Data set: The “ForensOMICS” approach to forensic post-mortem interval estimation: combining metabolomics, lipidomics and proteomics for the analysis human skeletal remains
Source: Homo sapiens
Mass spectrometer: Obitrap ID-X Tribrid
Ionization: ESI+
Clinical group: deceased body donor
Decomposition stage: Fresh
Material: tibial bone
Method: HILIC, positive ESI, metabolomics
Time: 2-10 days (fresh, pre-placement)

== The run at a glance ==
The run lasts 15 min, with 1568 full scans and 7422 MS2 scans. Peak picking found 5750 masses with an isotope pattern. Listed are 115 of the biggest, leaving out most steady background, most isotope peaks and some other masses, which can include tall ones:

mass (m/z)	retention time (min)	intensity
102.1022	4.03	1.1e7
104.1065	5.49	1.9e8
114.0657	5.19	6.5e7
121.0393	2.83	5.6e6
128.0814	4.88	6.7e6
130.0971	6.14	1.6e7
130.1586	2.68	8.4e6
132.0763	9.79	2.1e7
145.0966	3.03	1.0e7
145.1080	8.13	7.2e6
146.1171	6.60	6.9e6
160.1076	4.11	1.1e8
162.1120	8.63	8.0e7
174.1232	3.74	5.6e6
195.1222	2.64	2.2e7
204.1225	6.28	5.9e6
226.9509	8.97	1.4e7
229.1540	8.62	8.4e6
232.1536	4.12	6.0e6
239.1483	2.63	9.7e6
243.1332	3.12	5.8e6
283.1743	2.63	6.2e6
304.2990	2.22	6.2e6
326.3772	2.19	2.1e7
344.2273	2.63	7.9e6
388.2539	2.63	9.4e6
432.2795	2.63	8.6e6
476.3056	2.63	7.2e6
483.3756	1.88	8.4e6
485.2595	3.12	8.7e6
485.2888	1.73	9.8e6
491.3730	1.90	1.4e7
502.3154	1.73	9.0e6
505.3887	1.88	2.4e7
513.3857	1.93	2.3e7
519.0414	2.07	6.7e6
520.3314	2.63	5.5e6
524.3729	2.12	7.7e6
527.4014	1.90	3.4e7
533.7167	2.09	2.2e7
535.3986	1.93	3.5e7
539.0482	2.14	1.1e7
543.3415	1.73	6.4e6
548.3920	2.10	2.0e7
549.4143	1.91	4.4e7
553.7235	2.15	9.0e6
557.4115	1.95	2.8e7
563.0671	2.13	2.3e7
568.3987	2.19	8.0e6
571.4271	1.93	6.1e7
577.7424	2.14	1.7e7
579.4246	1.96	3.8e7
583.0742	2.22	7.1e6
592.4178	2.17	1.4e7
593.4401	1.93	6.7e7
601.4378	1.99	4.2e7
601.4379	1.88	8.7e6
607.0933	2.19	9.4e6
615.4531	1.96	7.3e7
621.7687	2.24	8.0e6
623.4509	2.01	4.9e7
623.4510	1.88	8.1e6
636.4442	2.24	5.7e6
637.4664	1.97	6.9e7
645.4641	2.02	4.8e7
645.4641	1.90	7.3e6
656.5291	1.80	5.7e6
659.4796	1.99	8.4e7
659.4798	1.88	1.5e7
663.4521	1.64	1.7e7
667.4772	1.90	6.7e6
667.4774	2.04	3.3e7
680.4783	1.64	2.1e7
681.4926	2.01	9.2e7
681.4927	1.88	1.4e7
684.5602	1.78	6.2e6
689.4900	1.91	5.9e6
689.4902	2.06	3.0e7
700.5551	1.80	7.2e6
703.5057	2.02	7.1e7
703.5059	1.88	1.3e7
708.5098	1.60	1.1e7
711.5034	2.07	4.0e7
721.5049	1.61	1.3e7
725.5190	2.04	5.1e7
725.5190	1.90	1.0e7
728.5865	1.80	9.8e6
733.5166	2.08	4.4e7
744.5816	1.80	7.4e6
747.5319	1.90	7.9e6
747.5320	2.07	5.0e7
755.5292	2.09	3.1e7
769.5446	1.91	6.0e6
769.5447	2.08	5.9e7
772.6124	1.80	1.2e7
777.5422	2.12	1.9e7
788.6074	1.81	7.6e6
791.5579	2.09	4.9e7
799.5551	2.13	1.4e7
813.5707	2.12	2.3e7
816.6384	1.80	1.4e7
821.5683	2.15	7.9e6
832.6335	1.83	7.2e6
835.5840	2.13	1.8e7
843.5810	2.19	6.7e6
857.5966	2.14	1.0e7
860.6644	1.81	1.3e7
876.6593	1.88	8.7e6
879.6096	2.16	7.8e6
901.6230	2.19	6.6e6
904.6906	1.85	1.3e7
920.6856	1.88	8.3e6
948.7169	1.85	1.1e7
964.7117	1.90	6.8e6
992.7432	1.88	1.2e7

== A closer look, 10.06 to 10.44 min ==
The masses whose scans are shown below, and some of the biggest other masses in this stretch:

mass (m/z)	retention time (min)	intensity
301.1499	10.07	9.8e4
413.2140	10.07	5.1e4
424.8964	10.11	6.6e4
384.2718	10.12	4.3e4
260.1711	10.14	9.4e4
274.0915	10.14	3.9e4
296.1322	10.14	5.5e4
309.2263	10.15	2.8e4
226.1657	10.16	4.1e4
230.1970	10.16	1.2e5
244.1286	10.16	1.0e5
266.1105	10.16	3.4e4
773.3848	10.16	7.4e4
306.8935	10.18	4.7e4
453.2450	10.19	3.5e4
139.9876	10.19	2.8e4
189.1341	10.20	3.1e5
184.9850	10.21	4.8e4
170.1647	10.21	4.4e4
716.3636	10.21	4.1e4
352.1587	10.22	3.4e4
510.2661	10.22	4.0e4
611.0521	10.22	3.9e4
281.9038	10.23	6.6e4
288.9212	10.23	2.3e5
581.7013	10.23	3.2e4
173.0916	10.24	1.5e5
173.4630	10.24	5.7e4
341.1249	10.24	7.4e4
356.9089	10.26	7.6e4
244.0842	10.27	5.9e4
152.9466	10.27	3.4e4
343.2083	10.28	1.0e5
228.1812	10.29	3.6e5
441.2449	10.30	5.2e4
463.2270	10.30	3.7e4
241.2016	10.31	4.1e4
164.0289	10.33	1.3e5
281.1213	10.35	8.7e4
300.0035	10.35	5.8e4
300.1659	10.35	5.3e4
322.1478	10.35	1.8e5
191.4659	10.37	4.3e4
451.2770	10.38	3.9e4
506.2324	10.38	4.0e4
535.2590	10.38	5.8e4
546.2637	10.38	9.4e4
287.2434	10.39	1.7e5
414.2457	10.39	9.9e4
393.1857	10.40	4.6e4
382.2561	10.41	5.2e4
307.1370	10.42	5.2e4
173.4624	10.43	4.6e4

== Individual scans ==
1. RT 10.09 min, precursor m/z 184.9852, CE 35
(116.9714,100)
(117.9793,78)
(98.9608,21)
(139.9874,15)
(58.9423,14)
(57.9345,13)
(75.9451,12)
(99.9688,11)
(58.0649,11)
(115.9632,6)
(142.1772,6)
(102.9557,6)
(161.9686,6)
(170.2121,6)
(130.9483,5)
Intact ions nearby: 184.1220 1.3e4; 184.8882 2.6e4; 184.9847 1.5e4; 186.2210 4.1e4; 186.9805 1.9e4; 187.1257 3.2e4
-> Reads as inorganic or metal-containing ion. The spectrum may be mixed.

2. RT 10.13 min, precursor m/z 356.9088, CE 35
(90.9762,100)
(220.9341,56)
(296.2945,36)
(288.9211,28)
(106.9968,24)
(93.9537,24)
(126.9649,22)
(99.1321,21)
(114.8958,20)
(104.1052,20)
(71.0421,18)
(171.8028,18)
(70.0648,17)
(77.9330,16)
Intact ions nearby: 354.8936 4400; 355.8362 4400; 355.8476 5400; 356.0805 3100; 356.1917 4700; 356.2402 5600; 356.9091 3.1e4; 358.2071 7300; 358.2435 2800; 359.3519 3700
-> Reads as inorganic or metal-containing ion.

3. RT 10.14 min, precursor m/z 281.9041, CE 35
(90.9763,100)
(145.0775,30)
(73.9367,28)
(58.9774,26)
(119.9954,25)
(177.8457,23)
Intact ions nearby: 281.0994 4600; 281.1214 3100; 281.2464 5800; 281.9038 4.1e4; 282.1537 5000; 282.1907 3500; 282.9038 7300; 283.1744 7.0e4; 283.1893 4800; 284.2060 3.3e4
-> Reads as inorganic or metal-containing ion.

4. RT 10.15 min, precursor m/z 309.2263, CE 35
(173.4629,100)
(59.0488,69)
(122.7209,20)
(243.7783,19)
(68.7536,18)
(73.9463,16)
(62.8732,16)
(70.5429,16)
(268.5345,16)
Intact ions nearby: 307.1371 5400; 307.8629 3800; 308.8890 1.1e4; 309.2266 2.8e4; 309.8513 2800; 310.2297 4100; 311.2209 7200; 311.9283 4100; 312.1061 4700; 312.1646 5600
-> Composition C15H33O6+; not identified further. Much of the strong signal is not assigned to this ion.

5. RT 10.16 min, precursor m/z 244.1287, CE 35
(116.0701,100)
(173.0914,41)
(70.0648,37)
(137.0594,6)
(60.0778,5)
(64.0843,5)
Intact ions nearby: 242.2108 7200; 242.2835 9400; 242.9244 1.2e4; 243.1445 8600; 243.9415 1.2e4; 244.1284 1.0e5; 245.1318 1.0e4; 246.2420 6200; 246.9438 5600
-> [M+H]+ of C10H17N3O4; a weak lead is alanylglycyl-proline, CC(N)C(=O)NCC(=O)N1CCCC1C(=O)O or something close to it.
Peak assignments:
  173.0914 C7H13N2O3+ (loss of C3H5NO)
  137.0594 C8H9O2+
  116.0701 C5H10NO2+
  70.0648 C4H8N+

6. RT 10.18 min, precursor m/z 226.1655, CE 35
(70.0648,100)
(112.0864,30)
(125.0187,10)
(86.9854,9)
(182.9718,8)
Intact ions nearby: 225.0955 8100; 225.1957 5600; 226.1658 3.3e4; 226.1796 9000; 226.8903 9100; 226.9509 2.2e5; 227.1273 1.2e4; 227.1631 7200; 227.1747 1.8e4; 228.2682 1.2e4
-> Best ion formula, uncertain: C10H20N5O+.
Peak assignments:
  112.0864 C5H10N3+
  70.0648 C4H8N+

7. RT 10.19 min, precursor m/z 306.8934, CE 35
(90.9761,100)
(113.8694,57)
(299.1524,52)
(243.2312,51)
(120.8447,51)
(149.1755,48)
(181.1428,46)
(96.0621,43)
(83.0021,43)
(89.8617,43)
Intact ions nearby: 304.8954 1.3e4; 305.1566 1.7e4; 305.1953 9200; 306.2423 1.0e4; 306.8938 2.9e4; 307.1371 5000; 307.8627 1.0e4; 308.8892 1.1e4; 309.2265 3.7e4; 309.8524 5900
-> Reads as inorganic or metal-containing ion. This scan alone may not settle the call.

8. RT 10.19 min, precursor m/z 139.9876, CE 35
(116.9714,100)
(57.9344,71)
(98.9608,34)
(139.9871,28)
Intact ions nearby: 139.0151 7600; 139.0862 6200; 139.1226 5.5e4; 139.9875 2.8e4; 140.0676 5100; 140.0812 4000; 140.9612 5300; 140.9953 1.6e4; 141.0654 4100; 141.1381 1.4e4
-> Reads as inorganic or metal-containing ion.

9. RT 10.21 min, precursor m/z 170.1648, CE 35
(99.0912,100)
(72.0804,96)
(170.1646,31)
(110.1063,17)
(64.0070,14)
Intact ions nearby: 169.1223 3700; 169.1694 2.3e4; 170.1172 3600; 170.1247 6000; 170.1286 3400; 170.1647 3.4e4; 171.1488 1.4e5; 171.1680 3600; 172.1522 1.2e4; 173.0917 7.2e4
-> Composition C9H20N3+; not identified further.
Peak assignments:
  170.1646 C9H20N3+ (precursor)
  99.0912 C5H11N2+ (loss of C4H9N)
  72.0804 C4H10N+ (loss of C5H10N2)

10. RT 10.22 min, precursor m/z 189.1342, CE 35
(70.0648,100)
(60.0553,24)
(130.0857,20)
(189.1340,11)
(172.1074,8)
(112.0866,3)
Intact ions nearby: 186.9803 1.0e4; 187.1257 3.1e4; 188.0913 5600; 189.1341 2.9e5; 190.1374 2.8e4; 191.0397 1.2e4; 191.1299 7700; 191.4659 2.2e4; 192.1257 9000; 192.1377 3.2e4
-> Likely Arginine methyl ester, COC(=O)C(N)CCCN=C(N)N or a close isomer (C7H16N4O2, [M+H]+).
Peak assignments:
  189.1340 C7H17N4O2+ (precursor)
  172.1074 C7H14N3O2+ (loss of NH3)
  130.0857 C6H12NO2+ (loss of CH5N3)
  70.0648 C4H8N+

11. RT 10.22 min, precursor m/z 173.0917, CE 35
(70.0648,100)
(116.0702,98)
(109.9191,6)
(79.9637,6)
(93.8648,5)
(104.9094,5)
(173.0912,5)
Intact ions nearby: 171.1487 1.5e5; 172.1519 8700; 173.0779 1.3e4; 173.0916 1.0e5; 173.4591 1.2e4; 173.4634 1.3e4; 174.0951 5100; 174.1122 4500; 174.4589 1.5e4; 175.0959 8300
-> [M+H]+ of C7H12N2O3; a weak lead is Glycyl-L-proline, NCC(=O)N1CCCC1C(=O)O or something close to it. Likely class: Carboxylic acids and derivatives.
Peak assignments:
  173.0912 C7H13N2O3+ (precursor)
  116.0702 C5H10NO2+ (loss of C2H3NO)
  70.0648 C4H8N+

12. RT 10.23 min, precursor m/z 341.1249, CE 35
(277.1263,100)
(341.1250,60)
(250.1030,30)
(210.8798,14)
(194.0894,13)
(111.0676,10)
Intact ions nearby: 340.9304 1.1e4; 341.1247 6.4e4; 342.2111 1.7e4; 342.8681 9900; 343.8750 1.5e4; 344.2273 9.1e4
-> Best ion formula, uncertain: C12H22N4NaO4S+.
Structure candidates for C12H22N4O4S [M+Na]+, most likely first:
  CS(=O)CCC(N)C(=O)N1CCCC1C(=O)NCC(N)=O (in silico) (21%)
  not listed (79%)
Peak assignments:
  341.1250 C12H22N4NaO4S+ (precursor)
  277.1263 C11H18N4NaO3+ (loss of CH4OS)
  250.1030 C11H17NNaO4+ (loss of CH5N3S)
  194.0894 C7H13N3NaO2+

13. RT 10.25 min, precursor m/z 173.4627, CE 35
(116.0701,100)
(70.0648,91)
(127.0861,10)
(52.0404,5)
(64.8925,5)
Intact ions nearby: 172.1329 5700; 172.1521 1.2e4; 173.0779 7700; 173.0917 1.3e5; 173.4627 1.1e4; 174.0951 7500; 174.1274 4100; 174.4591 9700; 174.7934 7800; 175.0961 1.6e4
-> No annotation. The spectrum may be mixed.

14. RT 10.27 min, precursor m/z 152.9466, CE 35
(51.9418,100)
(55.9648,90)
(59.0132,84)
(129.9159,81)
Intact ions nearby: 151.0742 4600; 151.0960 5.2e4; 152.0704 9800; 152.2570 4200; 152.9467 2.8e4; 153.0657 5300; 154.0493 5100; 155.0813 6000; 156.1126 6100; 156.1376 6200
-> Reads as inorganic or metal-containing ion.

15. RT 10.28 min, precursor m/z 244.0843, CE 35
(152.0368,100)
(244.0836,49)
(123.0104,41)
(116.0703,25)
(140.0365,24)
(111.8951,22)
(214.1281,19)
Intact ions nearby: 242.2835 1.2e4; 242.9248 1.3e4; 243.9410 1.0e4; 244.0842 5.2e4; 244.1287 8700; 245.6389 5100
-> C7H18NO6S+; most likely C7H17NO6S as [M+H]+. No structure assigned.
Structure candidates for C7H17NO6S [M+H]+, most likely first:
  N-[tris(hydroxymethyl)methyl]-3-aminopropanesulfonic acid, O=S(=O)(O)CCCNC(CO)(CO)CO (32%)
  O=S(=O)(O)CCCNCC(O)C(O)CO (in silico) (7%)
  not listed (61%)
Peak assignments:
  244.0836 C7H18NO6S+ (precursor)
  152.0368 C4H10NO3S+ (loss of C3H8O3)
  140.0365 C3H10NO3S+
  123.0104 C3H7O3S+
  116.0703 C5H10NO2+

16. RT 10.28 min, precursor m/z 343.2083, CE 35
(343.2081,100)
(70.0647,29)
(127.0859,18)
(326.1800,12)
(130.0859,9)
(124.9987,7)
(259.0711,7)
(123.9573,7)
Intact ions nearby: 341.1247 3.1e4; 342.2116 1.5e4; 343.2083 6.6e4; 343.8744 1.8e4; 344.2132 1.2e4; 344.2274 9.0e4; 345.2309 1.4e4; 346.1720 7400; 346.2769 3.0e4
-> C14H27N6O4+; most likely C14H26N6O4 as [M+H]+. No structure assigned. This scan alone may not settle the call.
Peak assignments:
  343.2081 C14H27N6O4+ (precursor)
  326.1800 C14H24N5O4+ (loss of NH3)
  130.0859 C6H12NO2+
  127.0859 C6H11N2O+
  70.0647 C4H8N+

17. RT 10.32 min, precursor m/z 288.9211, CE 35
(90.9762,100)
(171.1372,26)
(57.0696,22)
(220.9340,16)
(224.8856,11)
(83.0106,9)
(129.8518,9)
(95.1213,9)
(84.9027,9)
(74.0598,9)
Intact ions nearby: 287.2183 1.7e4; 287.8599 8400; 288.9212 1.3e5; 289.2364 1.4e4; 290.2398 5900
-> No annotation.

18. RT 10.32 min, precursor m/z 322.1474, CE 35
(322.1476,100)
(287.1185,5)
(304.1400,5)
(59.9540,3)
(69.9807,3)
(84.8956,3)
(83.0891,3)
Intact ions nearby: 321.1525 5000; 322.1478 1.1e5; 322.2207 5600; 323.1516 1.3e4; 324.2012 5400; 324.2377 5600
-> Best ion formula, uncertain: C12H21N5NaO4+. This scan alone may not settle the call.

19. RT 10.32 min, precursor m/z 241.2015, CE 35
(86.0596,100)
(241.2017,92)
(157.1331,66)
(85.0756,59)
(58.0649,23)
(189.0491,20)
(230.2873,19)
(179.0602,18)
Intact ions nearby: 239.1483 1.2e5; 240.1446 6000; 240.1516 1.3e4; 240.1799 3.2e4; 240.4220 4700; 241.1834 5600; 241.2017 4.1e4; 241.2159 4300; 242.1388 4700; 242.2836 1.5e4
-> Best ion formula, uncertain: C12H25N4O+.
Peak assignments:
  241.2017 C12H25N4O+ (precursor)
  157.1331 C8H17N2O+ (loss of C4H8N2)
  86.0596 C4H8NO+
  85.0756 C4H9N2+
  58.0649 C3H8N+

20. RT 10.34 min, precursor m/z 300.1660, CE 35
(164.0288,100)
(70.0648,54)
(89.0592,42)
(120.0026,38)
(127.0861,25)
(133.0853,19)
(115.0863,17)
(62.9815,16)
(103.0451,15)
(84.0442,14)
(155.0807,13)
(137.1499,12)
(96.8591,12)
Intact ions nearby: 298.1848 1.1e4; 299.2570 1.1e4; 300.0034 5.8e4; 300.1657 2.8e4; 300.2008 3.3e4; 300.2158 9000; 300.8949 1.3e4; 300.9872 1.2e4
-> C12H22N5O4+; most likely C12H21N5O4 as [M+H]+. No structure assigned. This scan alone may not settle the call. The spectrum may be mixed.
Structure candidates for C12H21N5O4 [M+H]+, most likely first:
  NC(=O)CCC(N)C(=O)NCC(=O)N1CCCC1C(N)=O (in silico) (13%)
  not listed (87%)
Peak assignments:
  155.0807 C7H11N2O2+
  133.0853 C6H13O3+
  127.0861 C6H11N2O+
  115.0863 C5H11N2O+
  89.0592 C4H9O2+
  84.0442 C4H6NO+
  70.0648 C4H8N+

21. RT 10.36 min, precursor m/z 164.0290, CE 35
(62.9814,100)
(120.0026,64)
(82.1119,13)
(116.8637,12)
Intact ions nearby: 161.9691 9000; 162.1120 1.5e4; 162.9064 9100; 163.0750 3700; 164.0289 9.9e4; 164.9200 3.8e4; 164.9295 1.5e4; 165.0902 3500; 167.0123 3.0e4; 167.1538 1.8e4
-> Reads as inorganic or metal-containing ion. This scan alone may not settle the call.

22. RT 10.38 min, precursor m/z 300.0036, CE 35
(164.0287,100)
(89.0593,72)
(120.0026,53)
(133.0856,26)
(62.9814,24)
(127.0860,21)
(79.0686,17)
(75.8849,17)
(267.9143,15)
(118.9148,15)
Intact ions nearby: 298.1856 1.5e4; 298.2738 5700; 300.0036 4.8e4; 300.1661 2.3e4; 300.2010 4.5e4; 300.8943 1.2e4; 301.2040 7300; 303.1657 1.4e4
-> Unassigned. The spectrum may be mixed.

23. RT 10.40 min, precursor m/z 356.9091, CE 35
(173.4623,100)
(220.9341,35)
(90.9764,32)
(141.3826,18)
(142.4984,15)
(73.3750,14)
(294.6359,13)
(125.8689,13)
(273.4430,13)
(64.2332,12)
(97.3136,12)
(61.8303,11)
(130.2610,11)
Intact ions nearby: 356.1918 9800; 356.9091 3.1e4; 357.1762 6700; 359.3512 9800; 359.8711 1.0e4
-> Reads as inorganic or metal-containing ion. This scan alone may not settle the call.

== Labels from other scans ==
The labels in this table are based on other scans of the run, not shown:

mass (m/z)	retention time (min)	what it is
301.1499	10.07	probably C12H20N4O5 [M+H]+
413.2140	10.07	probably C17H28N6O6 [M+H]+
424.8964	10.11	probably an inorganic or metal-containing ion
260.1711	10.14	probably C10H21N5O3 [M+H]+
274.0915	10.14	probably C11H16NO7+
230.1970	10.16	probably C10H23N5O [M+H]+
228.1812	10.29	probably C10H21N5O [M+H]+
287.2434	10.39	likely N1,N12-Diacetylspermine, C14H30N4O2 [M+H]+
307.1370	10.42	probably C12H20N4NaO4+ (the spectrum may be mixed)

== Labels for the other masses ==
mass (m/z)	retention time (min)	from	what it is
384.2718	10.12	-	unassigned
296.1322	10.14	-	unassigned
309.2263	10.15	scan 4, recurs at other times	probably C15H33O6+ (the spectrum may be mixed) (perhaps background, or a peak's tail)
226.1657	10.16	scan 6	tentatively C10H20N5O+
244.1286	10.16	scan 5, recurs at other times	tentatively alanylglycyl-proline or an isomer, C10H17N3O4 [M+H]+ (perhaps background, or a peak's tail)
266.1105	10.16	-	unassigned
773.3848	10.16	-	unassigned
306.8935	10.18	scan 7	probably an inorganic or metal-containing ion
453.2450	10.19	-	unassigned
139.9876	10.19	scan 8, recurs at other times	probably an inorganic or metal-containing ion (perhaps background, or a peak's tail)
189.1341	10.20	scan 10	likely Arginine methyl ester or an isomer, C7H16N4O2 [M+H]+
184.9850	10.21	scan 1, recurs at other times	probably an inorganic or metal-containing ion (perhaps background, or a peak's tail)
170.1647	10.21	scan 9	C9H20N3+
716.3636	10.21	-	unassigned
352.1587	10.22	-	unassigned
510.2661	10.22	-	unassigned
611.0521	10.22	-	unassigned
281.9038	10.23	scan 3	probably an inorganic or metal-containing ion
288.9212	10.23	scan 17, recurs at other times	unassigned (perhaps background, or a peak's tail)
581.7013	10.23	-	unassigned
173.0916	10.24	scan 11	tentatively Glycyl-L-proline or an isomer, C7H12N2O3 [M+H]+
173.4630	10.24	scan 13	unassigned
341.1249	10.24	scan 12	tentatively C12H22N4NaO4S+
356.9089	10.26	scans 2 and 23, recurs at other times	probably an inorganic or metal-containing ion (perhaps background, or a peak's tail)
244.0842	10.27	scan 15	probably C7H17NO6S [M+H]+
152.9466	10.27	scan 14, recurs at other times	probably an inorganic or metal-containing ion (perhaps background, or a peak's tail)
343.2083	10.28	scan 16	probably C14H26N6O4 [M+H]+
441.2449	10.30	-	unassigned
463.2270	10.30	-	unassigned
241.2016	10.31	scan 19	tentatively C12H25N4O+
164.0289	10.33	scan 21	probably an inorganic or metal-containing ion
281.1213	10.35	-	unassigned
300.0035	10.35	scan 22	unassigned
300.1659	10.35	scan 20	probably C12H21N5O4 [M+H]+ (the spectrum may be mixed)
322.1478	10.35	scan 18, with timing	probably [M+Na]+ of the molecule that gives 300.1659 (C12H21N5O4)
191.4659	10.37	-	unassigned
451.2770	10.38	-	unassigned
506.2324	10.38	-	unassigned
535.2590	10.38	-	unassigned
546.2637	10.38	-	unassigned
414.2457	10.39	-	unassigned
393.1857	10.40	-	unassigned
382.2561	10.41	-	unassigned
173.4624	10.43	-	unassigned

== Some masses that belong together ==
- At 10.35 min, 2 masses probably come from one molecule, C12H21N5O4: 300.1659 [M+H]+ and 322.1478 [M+Na]+.